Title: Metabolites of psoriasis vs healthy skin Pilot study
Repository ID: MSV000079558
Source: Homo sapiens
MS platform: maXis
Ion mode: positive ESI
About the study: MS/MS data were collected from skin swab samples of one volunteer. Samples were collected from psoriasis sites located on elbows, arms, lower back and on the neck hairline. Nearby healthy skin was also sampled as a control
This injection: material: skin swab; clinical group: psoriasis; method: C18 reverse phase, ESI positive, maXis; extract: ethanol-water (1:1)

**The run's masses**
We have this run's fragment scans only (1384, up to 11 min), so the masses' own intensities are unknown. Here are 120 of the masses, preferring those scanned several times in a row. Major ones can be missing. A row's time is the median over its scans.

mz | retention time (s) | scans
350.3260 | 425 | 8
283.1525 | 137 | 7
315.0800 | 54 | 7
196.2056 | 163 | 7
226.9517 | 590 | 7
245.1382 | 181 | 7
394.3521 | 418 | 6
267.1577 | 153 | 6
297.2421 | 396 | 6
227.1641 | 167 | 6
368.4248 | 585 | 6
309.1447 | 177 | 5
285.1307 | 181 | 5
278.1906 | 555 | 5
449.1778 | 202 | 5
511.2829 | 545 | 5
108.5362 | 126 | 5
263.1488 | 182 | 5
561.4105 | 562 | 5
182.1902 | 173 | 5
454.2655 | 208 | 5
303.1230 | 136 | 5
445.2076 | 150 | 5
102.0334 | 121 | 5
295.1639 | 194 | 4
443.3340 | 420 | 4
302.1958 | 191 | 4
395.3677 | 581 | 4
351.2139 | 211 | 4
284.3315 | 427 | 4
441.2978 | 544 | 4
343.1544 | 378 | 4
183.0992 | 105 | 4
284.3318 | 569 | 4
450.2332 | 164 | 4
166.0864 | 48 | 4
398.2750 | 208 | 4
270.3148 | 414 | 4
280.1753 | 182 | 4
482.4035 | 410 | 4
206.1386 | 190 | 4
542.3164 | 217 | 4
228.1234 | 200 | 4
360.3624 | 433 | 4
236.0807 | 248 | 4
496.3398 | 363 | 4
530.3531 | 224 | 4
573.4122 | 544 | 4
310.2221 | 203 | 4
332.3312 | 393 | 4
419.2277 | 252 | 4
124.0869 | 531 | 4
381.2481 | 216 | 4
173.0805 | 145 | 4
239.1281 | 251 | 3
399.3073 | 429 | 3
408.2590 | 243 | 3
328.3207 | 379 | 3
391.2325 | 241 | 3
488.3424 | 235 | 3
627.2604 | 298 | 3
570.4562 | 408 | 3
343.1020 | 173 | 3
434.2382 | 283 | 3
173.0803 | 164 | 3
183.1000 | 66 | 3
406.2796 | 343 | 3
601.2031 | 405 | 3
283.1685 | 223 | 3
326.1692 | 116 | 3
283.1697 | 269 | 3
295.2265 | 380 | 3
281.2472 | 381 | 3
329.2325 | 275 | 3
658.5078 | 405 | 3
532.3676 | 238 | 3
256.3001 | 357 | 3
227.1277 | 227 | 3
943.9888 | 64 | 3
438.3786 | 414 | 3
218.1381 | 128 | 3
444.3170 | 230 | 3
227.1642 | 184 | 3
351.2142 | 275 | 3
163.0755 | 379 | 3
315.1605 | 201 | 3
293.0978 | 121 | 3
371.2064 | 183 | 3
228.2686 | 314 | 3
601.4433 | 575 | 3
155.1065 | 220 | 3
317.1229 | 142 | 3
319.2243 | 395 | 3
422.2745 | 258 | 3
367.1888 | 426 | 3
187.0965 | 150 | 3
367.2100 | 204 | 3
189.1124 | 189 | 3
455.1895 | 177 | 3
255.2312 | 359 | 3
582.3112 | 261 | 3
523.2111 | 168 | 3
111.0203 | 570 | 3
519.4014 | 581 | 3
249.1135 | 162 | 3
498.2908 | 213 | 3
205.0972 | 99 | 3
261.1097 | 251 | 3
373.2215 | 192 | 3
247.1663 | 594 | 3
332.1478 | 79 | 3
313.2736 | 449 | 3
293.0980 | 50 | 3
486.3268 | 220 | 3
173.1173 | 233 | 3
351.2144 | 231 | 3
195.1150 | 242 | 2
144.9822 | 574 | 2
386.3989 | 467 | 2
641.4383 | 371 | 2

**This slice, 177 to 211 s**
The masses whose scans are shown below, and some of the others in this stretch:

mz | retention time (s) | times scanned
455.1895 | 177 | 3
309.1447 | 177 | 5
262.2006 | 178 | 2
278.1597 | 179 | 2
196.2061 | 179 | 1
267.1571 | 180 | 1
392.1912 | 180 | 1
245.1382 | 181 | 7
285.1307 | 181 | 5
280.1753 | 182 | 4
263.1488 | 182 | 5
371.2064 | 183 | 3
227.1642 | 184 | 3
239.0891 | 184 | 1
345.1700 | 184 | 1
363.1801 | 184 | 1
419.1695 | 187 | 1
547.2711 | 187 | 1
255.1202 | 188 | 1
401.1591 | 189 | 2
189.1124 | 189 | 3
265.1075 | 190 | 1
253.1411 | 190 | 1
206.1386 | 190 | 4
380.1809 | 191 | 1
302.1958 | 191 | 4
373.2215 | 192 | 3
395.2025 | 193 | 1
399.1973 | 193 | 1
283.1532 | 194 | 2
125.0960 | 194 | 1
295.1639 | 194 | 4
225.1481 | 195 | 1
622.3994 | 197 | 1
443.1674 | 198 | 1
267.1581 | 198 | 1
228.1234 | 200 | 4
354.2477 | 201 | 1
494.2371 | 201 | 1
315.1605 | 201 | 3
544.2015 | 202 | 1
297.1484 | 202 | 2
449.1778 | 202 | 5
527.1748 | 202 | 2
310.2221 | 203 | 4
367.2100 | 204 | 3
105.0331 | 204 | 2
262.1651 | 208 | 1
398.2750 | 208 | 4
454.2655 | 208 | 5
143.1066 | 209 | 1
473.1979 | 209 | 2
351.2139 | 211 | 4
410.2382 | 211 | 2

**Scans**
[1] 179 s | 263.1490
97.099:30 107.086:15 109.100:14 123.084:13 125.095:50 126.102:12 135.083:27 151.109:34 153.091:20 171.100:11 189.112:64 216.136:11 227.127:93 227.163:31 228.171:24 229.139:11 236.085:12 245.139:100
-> A weak lead: MG 9:1;O2, C12H22O6, [M+H]+.
Peak formulas, by exact mass:
  107.086 C8H11+
  125.095 C8H13O+
  153.091 C9H13O2+
  189.112 C9H17O4+ loss of C3H6O2
  227.127 C12H19O4+ loss of 2 H2O
  245.139 C12H21O5+ loss of H2O

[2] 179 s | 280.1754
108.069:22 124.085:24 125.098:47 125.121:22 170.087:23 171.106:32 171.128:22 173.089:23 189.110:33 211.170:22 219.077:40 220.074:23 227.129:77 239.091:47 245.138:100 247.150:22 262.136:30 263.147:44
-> Elutes with scan 1, and together they fit one molecule, C12H22O6, as [M+H]+ there and [M+NH4]+ here. So this ion is probably C12H26NO6+.

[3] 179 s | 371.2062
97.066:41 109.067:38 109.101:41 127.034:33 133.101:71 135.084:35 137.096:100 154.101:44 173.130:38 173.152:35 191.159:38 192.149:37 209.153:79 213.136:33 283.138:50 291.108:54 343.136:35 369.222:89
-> Ion formula probably C19H31O7+. Some main peaks are unassigned, so the spectrum may be mixed.

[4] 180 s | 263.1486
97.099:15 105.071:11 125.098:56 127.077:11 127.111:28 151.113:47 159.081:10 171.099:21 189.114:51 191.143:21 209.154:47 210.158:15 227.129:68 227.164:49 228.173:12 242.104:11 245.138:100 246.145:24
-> The ion is C12H23O6+. A better scan would help confirm this. Some main peaks are unassigned, so the spectrum may be mixed.

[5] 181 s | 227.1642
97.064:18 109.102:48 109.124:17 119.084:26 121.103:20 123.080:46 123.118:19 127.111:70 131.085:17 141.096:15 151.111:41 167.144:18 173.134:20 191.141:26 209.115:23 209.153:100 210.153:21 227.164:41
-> The ion is C13H23O3+.

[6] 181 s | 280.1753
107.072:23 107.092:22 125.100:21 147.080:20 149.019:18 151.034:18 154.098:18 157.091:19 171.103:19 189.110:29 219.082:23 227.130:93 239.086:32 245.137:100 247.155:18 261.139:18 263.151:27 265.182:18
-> Elutes with scan 1, and together they fit one molecule, C12H22O6, as [M+H]+ there and [M+NH4]+ here. The ion is then C12H26NO6+.

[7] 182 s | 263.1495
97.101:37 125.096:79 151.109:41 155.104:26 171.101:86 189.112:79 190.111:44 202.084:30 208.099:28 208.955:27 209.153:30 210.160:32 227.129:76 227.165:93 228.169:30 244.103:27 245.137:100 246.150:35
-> Ion formula probably C12H23O6+. Some main peaks are unassigned, so the spectrum may be mixed.

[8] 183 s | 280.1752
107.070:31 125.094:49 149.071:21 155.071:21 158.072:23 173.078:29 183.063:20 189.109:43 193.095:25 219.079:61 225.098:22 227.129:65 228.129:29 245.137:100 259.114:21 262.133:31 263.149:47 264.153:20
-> Comes out with scan 1, and together they fit one molecule, C12H22O6, as [M+H]+ there and [M+NH4]+ here. So this ion is probably C12H26NO6+.

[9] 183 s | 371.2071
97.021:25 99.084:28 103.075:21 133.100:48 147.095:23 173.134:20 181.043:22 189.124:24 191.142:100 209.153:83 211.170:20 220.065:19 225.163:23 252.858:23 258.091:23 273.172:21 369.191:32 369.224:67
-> Ion formula probably C19H31O7+. Some main peaks are unassigned, so the spectrum may be mixed.

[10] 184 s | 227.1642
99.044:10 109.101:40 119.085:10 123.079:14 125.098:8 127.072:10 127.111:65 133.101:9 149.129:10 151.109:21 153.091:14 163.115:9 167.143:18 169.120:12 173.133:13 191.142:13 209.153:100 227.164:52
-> C13H23O3+; most likely C13H22O3 as [M+H]+. No structure assigned.
Peak formulas, by exact mass:
  99.044 C5H7O2+
  109.101 C8H13+
  119.085 C9H11+
  127.111 C8H15O+
  133.101 C10H13+
  153.091 C9H13O2+ loss of C4H10O
  167.143 C11H19O+ loss of C2H4O2
  173.133 C13H17+ loss of 3 H2O
  191.142 C13H19O+ loss of 2 H2O
  209.153 C13H21O2+ loss of H2O
  227.164 precursor

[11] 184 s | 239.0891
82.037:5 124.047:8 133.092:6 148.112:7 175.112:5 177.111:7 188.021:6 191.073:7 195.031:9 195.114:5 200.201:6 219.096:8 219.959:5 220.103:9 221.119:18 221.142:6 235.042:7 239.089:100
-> Ion formula probably C10H16NaO5+. Another ion of the same compound would help confirm this.

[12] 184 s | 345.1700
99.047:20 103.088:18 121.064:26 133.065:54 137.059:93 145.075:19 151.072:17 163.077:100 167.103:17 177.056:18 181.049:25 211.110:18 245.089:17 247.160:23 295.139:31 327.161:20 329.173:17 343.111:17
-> The ion is C20H25O5+.

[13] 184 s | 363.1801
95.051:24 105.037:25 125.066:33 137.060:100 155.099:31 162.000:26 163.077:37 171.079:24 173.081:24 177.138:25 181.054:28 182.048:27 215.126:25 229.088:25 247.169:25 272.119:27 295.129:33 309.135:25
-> Ion formula probably C20H27O6+. Some main peaks are unassigned, so the spectrum may be mixed.

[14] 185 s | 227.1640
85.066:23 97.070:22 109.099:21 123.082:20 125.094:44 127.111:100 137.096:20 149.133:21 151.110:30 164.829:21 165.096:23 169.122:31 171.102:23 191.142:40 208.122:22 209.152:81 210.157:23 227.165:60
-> Ion formula probably C13H23O3+.

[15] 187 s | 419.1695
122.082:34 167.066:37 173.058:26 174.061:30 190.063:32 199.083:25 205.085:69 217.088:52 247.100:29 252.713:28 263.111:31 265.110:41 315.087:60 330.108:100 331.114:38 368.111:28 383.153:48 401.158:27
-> Ion formula probably C22H27O8+. A better scan would help confirm this.

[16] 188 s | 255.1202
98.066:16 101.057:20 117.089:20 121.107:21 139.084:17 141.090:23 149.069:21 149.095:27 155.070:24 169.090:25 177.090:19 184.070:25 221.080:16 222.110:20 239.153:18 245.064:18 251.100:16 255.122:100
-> Formula: undetermined. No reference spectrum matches.

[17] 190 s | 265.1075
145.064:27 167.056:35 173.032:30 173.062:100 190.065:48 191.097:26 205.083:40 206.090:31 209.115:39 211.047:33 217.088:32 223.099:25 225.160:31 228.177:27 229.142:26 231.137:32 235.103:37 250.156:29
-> Ion formula probably C14H17O5+. Some main peaks are unassigned, so the spectrum may be mixed.

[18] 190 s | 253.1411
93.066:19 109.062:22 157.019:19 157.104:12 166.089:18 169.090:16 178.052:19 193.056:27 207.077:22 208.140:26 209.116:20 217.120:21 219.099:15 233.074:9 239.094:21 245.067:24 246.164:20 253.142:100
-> Neutral losses: 2 H2O to 217.120. Formula: undetermined. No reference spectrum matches.

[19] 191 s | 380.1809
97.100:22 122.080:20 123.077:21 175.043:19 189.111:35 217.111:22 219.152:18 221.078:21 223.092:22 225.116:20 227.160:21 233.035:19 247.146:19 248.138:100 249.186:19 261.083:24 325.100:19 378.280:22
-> Neutral losses: C5H8O4 to 248.138. By mass alone: 97.100 C7H13+. Formula: undetermined. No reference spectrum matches.

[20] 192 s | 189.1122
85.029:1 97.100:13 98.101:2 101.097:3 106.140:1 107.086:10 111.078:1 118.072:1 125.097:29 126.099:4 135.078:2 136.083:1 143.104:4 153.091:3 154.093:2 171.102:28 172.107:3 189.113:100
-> Azelaic acid, C9H16O4, [M+H]+, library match (level 2). SMILES O=C(O)CCCCCCCC(=O)O Lipid shorthand: FA 9:1;O2. Stereochemistry is not determined. Class: Lipids and lipid-like molecules / Fatty Acyls.
Peak formulas, by exact mass:
  97.100 C7H13+ loss of C2H4O4
  107.086 C8H11+
  125.097 C8H13O+ loss of CH2O2 + H2O
  153.091 C9H13O2+ loss of 2 H2O
  171.102 C9H15O3+ loss of H2O
  189.113 precursor

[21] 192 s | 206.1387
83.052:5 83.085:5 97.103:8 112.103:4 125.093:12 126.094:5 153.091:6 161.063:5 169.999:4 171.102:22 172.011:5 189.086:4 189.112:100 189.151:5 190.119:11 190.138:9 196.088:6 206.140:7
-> Comes out with scan 20, and together they fit one molecule, C9H16O4, as [M+H]+ there and [M+NH4]+ here. That would make the ion C9H20NO4+.
Peak formulas, by exact mass:
  83.085 C6H11+
  153.091 C9H13O2+ loss of 2 H2O + NH3
  171.102 C9H15O3+ loss of H2O + NH3
  189.112 C9H17O4+ loss of NH3
  206.140 precursor

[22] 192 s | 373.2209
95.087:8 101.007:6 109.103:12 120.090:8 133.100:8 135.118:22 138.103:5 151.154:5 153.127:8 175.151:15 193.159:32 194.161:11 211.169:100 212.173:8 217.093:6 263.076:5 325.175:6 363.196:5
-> The ion is C19H33O7+. A better scan would help confirm this.
Peak formulas, by exact mass:
  153.127 C10H17O+
  193.159 C13H21O+
  211.169 C13H23O2+

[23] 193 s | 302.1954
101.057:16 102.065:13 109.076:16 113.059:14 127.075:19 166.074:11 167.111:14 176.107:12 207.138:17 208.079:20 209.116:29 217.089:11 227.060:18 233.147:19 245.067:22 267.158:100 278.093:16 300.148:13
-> Ion formula probably C15H28NO5+. A better scan would help confirm this. Some main peaks are unassigned, so the spectrum may be mixed.

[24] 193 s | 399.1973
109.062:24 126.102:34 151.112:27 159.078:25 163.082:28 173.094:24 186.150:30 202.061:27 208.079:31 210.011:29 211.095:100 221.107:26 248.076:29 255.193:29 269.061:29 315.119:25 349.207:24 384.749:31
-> Ion formula probably C18H32NaO8+. Another ion of the same compound would help confirm this.

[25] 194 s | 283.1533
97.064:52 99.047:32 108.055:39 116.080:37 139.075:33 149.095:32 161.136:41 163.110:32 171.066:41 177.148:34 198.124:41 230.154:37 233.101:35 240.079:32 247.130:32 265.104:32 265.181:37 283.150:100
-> By mass alone: 108.055 C5H6N3+. Formula: undetermined. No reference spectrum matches.

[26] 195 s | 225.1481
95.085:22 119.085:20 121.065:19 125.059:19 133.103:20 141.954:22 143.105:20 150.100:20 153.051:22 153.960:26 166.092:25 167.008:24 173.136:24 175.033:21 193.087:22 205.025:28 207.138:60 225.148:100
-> Ion formula probably C13H21O3+. Some main peaks are unassigned, so the spectrum may be mixed.

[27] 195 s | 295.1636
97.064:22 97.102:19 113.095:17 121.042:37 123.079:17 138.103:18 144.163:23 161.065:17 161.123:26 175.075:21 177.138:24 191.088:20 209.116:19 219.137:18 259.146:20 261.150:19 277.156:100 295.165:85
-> By mass alone: 97.102 C7H13+. Formula: undetermined. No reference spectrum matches.

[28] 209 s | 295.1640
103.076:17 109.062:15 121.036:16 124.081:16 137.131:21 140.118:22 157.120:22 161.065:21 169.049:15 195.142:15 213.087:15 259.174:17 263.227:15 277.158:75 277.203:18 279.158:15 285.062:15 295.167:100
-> By mass alone: 140.118 C7H14N3+, 103.076 C5H11O2+. Formula: undetermined. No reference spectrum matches.

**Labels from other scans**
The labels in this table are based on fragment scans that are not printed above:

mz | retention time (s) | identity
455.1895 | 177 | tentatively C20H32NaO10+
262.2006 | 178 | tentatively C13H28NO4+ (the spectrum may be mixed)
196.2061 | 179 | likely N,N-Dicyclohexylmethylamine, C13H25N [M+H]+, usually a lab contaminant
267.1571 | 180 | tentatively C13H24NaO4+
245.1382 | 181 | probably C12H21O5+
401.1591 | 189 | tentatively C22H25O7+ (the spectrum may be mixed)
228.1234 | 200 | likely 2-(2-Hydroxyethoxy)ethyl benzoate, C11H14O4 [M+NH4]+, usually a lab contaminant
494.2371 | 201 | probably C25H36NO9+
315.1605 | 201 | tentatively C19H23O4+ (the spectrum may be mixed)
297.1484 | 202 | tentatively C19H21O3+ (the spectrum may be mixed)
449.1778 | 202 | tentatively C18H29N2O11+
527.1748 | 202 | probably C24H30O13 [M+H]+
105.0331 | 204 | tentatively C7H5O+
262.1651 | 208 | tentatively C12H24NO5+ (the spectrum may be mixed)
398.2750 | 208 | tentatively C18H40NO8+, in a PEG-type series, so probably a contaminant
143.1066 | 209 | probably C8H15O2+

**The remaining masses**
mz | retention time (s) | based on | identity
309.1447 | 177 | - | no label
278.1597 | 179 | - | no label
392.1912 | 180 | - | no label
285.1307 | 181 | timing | probably [M+Na]+ of the molecule that gives 263.1488 (tentatively MG 9:1;O2)
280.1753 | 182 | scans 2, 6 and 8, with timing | probably [M+NH4]+ of the molecule that gives 263.1488 (tentatively MG 9:1;O2)
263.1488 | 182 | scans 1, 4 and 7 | tentatively MG 9:1;O2, C12H22O6 [M+H]+
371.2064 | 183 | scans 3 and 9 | tentatively C19H31O7+ (the spectrum may be mixed)
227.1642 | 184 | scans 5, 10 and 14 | probably C13H22O3 [M+H]+
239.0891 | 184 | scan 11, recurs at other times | tentatively C10H16NaO5+ (perhaps background, or a peak's tail)
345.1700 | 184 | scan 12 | probably C20H25O5+
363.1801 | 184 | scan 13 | tentatively C20H27O6+ (the spectrum may be mixed)
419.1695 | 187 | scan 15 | tentatively C22H27O8+
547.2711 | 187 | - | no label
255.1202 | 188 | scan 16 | no label
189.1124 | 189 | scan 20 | putatively Azelaic acid, C9H16O4 [M+H]+
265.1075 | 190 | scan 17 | tentatively C14H17O5+ (the spectrum may be mixed)
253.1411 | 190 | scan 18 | no label
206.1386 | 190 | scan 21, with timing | probably [M+NH4]+ of the molecule that gives 189.1124 (putatively Azelaic acid)
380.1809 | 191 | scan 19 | no label
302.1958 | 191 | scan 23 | tentatively C15H28NO5+ (the spectrum may be mixed)
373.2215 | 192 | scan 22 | probably C19H33O7+
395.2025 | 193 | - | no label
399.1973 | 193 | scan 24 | tentatively C18H32NaO8+
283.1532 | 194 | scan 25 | no label
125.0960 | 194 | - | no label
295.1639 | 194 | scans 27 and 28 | no label
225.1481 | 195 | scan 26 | tentatively C13H21O3+ (the spectrum may be mixed)
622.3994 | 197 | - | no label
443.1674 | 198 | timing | probably [2M+Na]+ of the molecule that gives 228.1234 (likely 2-(2-Hydroxyethoxy)ethyl benzoate), usually a lab contaminant
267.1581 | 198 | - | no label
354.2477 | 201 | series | probably a PEG-type polymer or detergent, one of a series 44.026 Da apart in neutral mass
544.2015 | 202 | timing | probably [M+NH4]+ of the molecule that gives 527.1748 (C24H30O13)
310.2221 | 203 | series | probably a PEG-type polymer or detergent, one of a series 44.026 Da apart in neutral mass
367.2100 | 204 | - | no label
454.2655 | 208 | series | probably a PEG-type polymer or detergent, one of a series 44.026 Da apart in neutral mass
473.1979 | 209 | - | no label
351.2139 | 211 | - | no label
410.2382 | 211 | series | probably a PEG-type polymer or detergent, one of a series 44.026 Da apart in neutral mass

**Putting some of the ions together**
- At 182 s, 3 masses probably come from one molecule, tentatively MG 9:1;O2 (C12H22O6): 263.1488 [M+H]+, 285.1307 [M+Na]+ and 280.1753 [M+NH4]+.
- At 189 s, 2 masses probably come from one molecule, putatively Azelaic acid (C9H16O4): 189.1124 [M+H]+ and 206.1386 [M+NH4]+.
- At 200 s, 2 masses probably come from one molecule, likely 2-(2-Hydroxyethoxy)ethyl benzoate (C11H14O4), usually a lab contaminant: 228.1234 [M+NH4]+ and 443.1674 [2M+Na]+.
- At 202 s, 2 masses probably come from one molecule, C24H30O13: 527.1748 [M+H]+ and 544.2015 [M+NH4]+.